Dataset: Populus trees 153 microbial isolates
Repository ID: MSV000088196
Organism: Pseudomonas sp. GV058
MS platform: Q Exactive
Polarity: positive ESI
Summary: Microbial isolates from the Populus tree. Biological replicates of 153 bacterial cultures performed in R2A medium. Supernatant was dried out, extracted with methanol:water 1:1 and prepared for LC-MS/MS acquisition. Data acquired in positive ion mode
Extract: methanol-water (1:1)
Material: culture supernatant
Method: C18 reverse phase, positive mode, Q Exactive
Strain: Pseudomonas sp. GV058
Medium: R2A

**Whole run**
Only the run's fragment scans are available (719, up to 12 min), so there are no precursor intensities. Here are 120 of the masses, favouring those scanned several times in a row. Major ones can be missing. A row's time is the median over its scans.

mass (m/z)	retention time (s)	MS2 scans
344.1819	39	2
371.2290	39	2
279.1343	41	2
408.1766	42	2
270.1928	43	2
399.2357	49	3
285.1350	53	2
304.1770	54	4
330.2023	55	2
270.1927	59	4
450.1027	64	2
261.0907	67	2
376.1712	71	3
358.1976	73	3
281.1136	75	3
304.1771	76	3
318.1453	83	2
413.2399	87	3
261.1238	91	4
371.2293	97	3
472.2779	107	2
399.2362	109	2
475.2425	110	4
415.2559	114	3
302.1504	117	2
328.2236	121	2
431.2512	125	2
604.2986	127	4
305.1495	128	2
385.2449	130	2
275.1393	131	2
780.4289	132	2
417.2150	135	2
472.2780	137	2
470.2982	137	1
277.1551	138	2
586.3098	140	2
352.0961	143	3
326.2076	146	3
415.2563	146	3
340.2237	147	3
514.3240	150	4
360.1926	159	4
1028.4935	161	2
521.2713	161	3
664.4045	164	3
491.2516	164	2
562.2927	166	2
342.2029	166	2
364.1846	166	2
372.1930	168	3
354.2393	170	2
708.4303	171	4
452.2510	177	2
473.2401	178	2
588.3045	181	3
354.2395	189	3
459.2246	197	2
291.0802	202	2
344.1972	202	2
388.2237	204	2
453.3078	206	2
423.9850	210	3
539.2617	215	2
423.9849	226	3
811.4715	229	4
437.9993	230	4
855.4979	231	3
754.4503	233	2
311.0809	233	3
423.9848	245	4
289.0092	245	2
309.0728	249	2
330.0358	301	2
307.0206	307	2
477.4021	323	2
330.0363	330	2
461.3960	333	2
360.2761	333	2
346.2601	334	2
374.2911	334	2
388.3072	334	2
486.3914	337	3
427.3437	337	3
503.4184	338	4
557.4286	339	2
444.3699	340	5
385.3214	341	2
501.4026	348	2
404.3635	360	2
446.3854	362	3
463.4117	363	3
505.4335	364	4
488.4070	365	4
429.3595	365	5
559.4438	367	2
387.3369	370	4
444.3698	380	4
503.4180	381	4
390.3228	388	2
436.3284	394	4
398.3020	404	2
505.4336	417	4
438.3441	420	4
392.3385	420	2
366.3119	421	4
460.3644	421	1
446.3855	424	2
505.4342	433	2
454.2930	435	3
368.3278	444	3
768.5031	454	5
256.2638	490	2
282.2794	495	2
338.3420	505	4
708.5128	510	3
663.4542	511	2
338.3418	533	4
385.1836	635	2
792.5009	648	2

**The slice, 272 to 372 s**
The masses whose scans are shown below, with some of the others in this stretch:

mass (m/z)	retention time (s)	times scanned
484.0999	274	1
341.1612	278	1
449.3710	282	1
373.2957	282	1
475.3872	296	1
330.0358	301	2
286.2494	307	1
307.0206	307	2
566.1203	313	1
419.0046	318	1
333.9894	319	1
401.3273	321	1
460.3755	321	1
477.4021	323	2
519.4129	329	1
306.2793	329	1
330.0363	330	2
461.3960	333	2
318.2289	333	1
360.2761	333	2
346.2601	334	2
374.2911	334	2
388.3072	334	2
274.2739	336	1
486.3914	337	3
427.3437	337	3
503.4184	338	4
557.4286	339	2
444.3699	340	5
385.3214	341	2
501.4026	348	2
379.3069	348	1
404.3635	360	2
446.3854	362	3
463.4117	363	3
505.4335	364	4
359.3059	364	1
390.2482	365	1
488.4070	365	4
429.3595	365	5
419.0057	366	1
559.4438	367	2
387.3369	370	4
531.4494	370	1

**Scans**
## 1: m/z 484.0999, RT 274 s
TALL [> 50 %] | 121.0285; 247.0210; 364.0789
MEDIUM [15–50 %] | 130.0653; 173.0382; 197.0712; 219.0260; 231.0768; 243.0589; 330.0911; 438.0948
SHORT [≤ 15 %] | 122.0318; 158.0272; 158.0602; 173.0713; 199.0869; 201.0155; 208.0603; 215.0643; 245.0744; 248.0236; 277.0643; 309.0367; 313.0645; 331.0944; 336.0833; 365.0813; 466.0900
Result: Likely formula C23H21N3O5S2 ([M+H]+, ion C23H22N3O5S2+). Estimated probability 0.96.

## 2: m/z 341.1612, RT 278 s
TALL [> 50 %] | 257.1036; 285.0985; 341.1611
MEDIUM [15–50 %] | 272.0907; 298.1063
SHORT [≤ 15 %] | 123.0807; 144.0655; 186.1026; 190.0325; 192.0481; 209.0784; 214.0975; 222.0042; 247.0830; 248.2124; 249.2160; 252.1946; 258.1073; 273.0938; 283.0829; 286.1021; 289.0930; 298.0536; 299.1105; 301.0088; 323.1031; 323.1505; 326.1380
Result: Best ion formula, uncertain: C18H21N4O3+. Estimated probability 0.65.

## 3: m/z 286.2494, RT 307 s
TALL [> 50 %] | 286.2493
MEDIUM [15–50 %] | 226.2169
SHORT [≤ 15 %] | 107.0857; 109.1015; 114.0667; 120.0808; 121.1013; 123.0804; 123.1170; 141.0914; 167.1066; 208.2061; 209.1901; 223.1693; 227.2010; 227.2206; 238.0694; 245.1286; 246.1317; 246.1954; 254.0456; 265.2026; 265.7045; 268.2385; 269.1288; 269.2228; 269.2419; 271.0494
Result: Likely formula C15H31N3O2 ([M+H]+, ion C15H32N3O2+). Estimated probability 0.98. Likely class: Fatty Acyls.
Chance of each structure for C15H31N3O2 [M+H]+: 14-(diaminomethylideneamino)tetradecanoic acid, NC(N)=NCCCCCCCCCCCCCC(=O)O, p=0.31; none of these, p=0.69

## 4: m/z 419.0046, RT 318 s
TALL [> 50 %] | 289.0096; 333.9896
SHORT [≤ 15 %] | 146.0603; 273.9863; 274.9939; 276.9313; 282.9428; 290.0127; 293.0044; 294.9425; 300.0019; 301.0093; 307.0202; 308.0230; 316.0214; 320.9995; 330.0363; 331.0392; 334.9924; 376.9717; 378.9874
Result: Probably not a sample metabolite as such: iron adduct ion, FeC17H15O9+. Estimated probability 0.53.

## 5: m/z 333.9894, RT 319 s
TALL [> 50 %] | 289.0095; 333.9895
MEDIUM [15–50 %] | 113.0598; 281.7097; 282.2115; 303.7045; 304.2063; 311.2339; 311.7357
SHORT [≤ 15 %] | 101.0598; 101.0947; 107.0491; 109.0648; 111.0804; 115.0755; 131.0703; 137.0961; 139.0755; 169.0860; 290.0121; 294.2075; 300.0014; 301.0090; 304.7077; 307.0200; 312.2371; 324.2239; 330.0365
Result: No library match. Formula: undetermined. Fragments with one fitting formula: 115.0755 C6H11O2+, 113.0598 C6H9O2+, 111.0804 C7H11O+, 107.0491 C7H7O+, 101.0598 C5H9O2+.

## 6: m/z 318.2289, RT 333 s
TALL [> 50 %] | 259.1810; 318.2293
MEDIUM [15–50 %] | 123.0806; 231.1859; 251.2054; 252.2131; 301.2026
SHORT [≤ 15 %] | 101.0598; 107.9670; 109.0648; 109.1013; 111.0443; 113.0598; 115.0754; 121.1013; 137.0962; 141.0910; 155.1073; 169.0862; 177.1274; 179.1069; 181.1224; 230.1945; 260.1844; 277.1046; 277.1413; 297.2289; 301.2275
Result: Best ion formula, uncertain: C16H32NO5+. A better scan would help confirm this.

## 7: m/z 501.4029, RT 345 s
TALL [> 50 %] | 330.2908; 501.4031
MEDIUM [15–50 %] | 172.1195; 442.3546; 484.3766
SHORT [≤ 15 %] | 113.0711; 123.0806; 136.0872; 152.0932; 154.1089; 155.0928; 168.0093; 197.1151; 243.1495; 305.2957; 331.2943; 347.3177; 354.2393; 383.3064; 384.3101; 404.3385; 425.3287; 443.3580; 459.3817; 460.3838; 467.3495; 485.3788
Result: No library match. Formula candidates: C26H53N4O5+ 0.32. Losses from the precursor: NH3 to 484.3766. Fragments with one fitting formula: 172.1195 C6H14N5O+, 113.0711 C5H9N2O+.

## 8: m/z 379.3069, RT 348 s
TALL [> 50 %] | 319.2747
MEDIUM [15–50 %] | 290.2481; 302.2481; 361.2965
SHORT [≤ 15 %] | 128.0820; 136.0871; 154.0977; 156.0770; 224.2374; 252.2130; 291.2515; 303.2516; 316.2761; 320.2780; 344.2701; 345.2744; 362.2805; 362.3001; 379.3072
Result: Composition C21H39N4O2+; not identified further. Estimated probability 0.99.

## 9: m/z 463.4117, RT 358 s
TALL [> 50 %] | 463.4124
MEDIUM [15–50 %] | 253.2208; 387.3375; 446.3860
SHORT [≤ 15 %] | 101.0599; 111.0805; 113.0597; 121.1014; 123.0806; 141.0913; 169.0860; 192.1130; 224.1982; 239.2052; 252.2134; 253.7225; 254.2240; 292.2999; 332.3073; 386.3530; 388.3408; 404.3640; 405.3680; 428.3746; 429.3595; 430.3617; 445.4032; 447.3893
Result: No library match. Formula: undetermined. Losses from the precursor: NH3 to 446.3860. Fragments with one fitting formula: 123.0806 C8H11O+.

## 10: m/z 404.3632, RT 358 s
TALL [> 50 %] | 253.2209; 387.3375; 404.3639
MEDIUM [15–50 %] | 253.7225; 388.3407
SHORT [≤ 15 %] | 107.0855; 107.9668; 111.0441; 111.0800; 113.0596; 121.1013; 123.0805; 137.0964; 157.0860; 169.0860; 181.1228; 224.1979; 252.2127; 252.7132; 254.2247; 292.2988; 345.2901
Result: Best ion formula, uncertain: C25H46N3O+.

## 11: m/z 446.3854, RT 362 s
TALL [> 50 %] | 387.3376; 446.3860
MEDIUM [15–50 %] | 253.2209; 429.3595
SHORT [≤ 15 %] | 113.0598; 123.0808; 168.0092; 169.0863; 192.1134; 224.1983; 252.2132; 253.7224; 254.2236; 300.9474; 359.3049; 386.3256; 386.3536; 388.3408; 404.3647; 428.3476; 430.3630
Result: Best ion formula, uncertain: C26H48N5O+. Estimated probability 0.52.

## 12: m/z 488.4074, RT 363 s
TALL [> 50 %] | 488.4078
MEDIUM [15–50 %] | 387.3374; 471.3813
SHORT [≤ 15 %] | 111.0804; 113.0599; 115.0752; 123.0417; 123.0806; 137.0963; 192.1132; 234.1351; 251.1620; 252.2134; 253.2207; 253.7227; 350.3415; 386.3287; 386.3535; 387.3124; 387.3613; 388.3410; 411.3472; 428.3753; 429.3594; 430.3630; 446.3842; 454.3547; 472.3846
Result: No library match. Formula candidates: C26H54N3O5+ 0.25. Losses from the precursor: NH3 to 471.3813. Fragments with one fitting formula: 123.0806 C8H11O+.

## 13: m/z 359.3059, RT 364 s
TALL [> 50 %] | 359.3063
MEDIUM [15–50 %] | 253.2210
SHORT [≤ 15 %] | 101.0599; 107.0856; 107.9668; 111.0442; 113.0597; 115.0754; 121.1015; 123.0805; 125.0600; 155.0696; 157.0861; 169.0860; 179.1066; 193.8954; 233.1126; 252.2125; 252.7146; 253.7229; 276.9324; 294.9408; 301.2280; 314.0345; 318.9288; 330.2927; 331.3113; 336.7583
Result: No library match. Formula: undetermined. Losses from the precursor: CO to 331.3113. Fragments with one fitting formula: 123.0805 C8H11O+, 121.1015 C9H13+, 113.0597 C6H9O2+, 107.0856 C8H11+, 101.0599 C5H9O2+.

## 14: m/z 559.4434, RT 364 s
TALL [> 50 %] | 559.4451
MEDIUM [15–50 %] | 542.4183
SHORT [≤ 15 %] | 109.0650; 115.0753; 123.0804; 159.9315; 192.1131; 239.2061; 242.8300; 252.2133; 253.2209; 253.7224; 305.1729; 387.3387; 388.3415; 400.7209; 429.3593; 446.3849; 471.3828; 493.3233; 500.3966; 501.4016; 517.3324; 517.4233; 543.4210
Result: C32H60N2NaO4+ fits the precursor's mass; [M+Na]+ of C32H60N2O4. Structure not assigned.

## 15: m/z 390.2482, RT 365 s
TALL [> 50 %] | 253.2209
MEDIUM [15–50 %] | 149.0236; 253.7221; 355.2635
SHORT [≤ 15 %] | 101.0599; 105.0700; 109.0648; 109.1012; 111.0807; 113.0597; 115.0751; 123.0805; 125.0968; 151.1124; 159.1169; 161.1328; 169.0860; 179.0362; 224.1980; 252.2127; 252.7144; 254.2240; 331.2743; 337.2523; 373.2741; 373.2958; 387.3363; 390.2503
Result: Best ion formula, uncertain: C19H36NO7+. A better scan would help confirm this.

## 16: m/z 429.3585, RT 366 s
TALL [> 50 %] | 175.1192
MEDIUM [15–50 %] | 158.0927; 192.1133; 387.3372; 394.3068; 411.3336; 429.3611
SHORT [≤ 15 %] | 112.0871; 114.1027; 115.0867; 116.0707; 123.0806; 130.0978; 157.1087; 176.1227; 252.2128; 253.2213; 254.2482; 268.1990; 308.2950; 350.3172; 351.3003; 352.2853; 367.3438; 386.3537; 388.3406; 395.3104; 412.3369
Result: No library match. Formula: undetermined. Losses from the precursor: HNCO to 386.3537. Fragments with one fitting formula: 158.0927 C6H12N3O2+, 116.0707 C5H10NO2+, 115.0867 C5H11N2O+, 114.1027 C5H12N3+.

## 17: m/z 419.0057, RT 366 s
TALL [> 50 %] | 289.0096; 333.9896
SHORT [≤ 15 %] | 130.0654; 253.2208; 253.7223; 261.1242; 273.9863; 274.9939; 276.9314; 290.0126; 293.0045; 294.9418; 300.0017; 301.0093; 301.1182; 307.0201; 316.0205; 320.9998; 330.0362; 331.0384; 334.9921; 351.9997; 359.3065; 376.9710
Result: Probably not a sample metabolite as such: iron adduct ion, FeC17H15O9+. Estimated probability 0.53.

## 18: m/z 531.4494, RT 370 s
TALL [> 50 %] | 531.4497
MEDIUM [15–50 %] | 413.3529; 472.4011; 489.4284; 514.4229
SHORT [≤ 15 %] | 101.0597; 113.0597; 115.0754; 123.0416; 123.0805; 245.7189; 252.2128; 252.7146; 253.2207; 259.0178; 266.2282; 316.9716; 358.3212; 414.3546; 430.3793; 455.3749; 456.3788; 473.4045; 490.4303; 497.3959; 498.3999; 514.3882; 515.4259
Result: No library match. Formula candidates: C28H59N4O5+ 0.10; C31H60N2NaO3+ 0.09. Losses from the precursor: NH3 to 514.4229. Fragments with one fitting formula: 123.0805 C8H11O+.

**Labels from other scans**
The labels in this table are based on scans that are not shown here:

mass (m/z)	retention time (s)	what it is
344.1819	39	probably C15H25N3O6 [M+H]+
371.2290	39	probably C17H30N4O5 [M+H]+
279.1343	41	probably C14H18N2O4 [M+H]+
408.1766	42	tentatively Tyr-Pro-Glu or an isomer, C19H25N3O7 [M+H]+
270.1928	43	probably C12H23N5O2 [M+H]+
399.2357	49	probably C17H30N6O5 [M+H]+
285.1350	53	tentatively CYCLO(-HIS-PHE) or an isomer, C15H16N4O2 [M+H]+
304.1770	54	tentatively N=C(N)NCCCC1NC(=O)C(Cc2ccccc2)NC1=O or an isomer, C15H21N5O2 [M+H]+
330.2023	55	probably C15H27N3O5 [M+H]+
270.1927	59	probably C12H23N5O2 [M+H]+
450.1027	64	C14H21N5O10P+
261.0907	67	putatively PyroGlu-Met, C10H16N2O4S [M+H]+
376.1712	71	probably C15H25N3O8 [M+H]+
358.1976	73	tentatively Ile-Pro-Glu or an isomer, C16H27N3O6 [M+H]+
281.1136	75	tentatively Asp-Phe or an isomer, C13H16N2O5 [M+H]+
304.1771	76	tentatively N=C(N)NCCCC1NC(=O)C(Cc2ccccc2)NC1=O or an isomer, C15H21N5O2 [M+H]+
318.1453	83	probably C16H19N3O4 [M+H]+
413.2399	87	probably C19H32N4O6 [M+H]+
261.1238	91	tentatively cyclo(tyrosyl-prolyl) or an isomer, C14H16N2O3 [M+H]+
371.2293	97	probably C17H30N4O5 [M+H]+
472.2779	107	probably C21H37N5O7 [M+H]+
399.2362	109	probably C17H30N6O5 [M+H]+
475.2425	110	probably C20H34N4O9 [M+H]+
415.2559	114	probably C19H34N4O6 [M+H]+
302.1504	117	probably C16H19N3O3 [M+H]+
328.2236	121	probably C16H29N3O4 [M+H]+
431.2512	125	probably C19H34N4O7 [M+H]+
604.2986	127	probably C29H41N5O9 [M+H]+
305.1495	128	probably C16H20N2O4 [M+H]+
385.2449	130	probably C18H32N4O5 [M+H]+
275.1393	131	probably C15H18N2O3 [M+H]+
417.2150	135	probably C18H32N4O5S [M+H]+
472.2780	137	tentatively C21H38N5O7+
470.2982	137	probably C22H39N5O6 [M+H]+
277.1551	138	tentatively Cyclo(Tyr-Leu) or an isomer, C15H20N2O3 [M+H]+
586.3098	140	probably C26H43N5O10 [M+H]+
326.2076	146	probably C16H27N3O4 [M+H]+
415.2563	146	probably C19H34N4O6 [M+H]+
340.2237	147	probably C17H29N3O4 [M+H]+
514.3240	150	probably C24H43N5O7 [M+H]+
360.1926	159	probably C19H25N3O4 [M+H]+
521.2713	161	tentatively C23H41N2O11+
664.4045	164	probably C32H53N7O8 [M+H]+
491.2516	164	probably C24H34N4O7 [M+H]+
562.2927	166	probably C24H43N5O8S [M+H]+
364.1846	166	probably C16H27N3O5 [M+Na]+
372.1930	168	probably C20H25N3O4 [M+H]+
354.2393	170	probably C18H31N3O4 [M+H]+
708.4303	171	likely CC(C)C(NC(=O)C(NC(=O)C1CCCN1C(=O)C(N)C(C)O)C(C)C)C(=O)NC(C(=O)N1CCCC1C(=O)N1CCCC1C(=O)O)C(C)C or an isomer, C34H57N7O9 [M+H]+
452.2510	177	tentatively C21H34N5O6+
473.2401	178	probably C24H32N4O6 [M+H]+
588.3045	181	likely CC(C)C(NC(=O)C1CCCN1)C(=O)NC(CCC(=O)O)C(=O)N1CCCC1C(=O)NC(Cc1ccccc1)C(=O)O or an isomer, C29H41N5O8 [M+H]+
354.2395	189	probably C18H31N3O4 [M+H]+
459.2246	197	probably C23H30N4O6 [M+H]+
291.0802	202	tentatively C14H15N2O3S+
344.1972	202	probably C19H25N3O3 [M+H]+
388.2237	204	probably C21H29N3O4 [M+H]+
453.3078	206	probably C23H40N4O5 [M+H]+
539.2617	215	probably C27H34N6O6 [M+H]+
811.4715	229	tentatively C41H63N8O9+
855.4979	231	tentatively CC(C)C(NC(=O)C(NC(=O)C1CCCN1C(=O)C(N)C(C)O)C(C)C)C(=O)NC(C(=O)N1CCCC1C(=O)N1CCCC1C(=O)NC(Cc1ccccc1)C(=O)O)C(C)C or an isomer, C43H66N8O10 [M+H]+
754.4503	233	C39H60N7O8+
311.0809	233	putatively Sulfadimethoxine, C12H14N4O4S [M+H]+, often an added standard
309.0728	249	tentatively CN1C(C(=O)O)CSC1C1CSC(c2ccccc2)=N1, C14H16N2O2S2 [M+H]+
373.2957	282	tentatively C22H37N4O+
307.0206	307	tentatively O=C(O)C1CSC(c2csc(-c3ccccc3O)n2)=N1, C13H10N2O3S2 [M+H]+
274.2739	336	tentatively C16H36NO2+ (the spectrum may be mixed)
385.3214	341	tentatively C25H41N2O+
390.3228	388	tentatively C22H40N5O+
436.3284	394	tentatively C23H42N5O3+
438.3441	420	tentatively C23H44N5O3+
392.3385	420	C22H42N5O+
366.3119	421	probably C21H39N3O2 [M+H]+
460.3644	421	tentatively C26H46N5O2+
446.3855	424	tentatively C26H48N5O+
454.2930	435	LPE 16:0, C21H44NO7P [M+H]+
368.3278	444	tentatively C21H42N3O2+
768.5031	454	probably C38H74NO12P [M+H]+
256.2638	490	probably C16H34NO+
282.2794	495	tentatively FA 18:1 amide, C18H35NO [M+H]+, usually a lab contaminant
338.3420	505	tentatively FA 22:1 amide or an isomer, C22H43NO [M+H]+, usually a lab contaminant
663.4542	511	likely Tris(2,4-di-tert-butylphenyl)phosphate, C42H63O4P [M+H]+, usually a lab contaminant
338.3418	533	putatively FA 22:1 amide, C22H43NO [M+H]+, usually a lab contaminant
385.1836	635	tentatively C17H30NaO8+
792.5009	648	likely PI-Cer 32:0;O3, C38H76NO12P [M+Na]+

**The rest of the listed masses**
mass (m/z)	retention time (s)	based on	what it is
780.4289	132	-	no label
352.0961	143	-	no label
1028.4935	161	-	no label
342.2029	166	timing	probably [M+H]+ of the molecule that gives 364.1846 (C16H27N3O5)
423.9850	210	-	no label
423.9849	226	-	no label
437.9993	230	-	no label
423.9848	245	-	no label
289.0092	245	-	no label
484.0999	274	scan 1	probably C23H21N3O5S2 [M+H]+
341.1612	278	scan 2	tentatively C18H21N4O3+
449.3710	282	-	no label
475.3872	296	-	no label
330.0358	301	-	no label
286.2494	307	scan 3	probably C15H31N3O2 [M+H]+
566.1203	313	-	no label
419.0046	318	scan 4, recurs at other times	probably an iron adduct ion (perhaps background, or a peak's tail)
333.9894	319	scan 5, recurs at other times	no label (perhaps background, or a peak's tail)
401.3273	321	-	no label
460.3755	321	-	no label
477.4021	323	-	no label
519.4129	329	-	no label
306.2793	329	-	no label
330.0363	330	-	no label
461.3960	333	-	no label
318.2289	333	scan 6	tentatively C16H32NO5+
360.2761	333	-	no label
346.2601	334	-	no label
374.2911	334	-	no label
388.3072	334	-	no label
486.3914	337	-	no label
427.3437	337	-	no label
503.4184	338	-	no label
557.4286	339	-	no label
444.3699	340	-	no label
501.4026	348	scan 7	no label
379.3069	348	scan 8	C21H39N4O2+
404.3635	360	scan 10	tentatively C25H46N3O+
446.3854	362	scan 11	tentatively C26H48N5O+
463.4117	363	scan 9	no label
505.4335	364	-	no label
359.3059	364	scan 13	no label
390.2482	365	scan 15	tentatively C19H36NO7+
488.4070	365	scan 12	no label
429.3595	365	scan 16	no label
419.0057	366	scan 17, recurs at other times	probably an iron adduct ion (perhaps background, or a peak's tail)
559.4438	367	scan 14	probably C32H60N2O4 [M+Na]+
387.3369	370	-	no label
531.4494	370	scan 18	no label
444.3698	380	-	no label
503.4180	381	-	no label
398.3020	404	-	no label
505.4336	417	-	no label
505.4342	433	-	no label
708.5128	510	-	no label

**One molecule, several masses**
- At 166 s, 2 masses probably come from one molecule, C16H27N3O5: 364.1846 [M+Na]+ and 342.2029 [M+H]+.